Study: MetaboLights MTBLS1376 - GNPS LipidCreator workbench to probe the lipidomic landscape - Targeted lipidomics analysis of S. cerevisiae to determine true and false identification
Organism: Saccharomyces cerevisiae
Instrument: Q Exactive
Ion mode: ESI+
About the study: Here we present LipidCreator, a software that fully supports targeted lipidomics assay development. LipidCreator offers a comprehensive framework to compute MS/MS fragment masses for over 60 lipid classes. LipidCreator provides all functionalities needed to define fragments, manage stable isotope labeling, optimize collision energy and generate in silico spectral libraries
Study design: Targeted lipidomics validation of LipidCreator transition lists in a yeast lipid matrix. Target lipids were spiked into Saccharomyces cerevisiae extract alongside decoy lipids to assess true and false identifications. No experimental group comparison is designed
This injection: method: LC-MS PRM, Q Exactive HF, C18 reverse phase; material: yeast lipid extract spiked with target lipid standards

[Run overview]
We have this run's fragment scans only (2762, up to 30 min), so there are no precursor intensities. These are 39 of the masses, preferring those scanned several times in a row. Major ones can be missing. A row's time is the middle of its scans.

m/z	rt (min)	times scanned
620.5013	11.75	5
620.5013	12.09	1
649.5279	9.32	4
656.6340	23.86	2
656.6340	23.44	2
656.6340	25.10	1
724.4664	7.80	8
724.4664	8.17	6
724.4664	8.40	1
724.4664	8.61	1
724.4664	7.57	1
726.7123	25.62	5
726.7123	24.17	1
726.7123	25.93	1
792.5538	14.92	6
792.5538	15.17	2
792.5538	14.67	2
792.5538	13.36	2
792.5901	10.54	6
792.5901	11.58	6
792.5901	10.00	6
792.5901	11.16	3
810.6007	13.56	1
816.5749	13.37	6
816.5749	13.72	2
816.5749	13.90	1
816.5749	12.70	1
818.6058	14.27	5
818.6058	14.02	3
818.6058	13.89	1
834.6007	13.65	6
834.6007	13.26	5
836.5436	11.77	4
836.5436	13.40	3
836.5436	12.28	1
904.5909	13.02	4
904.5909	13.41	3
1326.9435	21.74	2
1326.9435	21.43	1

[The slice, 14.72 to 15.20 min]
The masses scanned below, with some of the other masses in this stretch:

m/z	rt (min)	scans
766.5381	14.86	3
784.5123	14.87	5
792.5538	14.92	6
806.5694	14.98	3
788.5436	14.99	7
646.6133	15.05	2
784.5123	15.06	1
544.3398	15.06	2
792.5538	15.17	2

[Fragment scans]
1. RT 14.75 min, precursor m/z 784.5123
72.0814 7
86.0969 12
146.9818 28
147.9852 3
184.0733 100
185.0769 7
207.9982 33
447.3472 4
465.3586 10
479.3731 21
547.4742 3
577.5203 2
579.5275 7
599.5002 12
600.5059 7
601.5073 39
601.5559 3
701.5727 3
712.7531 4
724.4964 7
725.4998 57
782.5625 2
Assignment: Tentatively the lipid PS 36:4 (C42H74NO10P, [M+H]+). Confidence 0.57.

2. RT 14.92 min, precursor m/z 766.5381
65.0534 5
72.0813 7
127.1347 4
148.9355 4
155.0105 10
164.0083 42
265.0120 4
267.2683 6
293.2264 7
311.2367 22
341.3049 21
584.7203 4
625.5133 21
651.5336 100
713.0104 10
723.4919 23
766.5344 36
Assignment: Best ion formula, uncertain: C43H77NO8P+.

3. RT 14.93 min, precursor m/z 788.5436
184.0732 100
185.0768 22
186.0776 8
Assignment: Likely the lipid PS 36:2 (C42H78NO10P, [M+H]+). Confidence 0.84.

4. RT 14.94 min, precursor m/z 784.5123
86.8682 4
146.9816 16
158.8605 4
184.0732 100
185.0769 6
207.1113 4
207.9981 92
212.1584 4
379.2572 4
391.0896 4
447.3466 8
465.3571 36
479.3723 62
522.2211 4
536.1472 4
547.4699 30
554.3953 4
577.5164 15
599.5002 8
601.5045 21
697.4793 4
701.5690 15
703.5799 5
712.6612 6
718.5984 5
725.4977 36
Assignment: Tentatively the lipid PS 36:4 (C42H74NO10P, [M+H]+). Confidence 0.62.

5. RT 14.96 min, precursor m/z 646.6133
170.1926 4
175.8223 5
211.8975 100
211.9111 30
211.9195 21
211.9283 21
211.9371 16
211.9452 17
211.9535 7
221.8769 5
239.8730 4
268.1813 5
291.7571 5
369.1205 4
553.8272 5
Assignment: Likely inorganic or metal-containing ion. This scan alone may not settle the call. Confidence 0.78.

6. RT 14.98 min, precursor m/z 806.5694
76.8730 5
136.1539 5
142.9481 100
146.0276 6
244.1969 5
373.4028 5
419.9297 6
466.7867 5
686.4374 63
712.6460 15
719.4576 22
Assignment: Best ion formula, uncertain: C46H81NO8P+. Some main peaks are unassigned, so the spectrum may be mixed.

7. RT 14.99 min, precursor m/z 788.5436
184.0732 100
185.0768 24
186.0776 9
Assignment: Likely the lipid PS 36:2 (C42H78NO10P, [M+H]+). Confidence 0.84.

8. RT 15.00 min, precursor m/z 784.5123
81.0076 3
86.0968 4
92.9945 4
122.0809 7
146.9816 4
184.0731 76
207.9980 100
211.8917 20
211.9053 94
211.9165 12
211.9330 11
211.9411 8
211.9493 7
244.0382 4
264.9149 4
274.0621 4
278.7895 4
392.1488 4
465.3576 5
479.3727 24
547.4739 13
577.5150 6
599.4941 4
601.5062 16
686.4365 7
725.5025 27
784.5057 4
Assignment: Tentatively the lipid PS 36:4 (C42H74NO10P, [M+H]+). Confidence 0.59.

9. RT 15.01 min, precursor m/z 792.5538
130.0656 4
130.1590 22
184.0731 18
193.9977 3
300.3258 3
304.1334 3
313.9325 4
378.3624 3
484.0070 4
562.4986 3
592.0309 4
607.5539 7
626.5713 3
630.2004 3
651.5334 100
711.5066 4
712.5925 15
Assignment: The ion is C45H79NO8P+.

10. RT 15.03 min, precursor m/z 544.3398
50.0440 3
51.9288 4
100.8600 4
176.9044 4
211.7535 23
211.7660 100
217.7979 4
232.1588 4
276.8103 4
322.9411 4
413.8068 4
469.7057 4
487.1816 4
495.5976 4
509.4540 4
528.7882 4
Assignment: Best ion formula, uncertain: C28H51NO7P+. This scan alone may not settle the call. Some main peaks are unassigned, so the spectrum may be mixed.

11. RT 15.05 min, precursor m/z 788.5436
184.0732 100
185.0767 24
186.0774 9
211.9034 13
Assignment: [M+H]+ of PS 36:2, C42H78NO10P. Confidence 0.93.

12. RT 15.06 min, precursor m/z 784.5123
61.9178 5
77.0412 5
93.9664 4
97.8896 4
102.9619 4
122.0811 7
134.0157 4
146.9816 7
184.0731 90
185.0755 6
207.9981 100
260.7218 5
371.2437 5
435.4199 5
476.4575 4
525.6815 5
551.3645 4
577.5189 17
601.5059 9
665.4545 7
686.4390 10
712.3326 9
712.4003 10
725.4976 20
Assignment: Likely the lipid PS 36:4 (C42H74NO10P, [M+H]+). Confidence 0.77.

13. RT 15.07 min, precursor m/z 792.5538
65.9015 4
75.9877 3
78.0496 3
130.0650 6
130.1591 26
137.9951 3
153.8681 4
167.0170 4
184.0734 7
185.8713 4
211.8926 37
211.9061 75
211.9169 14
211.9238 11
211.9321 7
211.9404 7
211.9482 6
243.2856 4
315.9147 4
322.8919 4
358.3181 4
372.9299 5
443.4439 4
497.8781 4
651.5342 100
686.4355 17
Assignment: Losses from the precursor: C2H8NO4P to 651.5342. Best ion formula, uncertain: C45H79NO8P+. Some main peaks are unassigned, so the spectrum may be mixed.

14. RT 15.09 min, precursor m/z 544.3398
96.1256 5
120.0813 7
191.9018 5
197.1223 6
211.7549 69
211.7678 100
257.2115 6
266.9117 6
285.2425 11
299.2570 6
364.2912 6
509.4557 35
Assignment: Best ion formula, uncertain: C28H51NO7P+. This scan alone may not settle the call. Some main peaks are unassigned, so the spectrum may be mixed.

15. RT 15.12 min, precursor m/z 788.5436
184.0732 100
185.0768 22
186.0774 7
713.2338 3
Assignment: Likely the lipid PS 36:2 (C42H78NO10P, [M+H]+). Confidence 0.84.

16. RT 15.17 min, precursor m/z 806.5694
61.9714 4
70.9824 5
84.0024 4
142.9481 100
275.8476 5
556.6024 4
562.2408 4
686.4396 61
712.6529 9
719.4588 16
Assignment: Best ion formula, uncertain: C46H81NO8P+. Some main peaks are unassigned, so the spectrum may be mixed.

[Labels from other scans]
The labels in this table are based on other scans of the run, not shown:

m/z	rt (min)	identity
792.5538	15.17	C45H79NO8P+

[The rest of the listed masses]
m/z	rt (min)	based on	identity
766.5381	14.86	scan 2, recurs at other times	tentatively C43H77NO8P+ (perhaps background, or a peak's tail)
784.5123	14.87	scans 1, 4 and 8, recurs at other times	tentatively PS 36:4, C42H74NO10P [M+H]+ (perhaps background, or a peak's tail)
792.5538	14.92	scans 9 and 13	probably C45H79NO8P+
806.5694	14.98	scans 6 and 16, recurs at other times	tentatively C46H81NO8P+ (the spectrum may be mixed) (perhaps background, or a peak's tail)
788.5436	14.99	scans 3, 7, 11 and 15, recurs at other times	likely PS 36:2, C42H78NO10P [M+H]+ (perhaps background, or a peak's tail)
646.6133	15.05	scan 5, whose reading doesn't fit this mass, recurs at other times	unknown (perhaps background, or a peak's tail)
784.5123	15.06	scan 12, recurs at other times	likely PS 36:4, C42H74NO10P [M+H]+ (perhaps background, or a peak's tail)
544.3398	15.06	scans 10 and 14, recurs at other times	tentatively C28H51NO7P+ (the spectrum may be mixed) (perhaps background, or a peak's tail)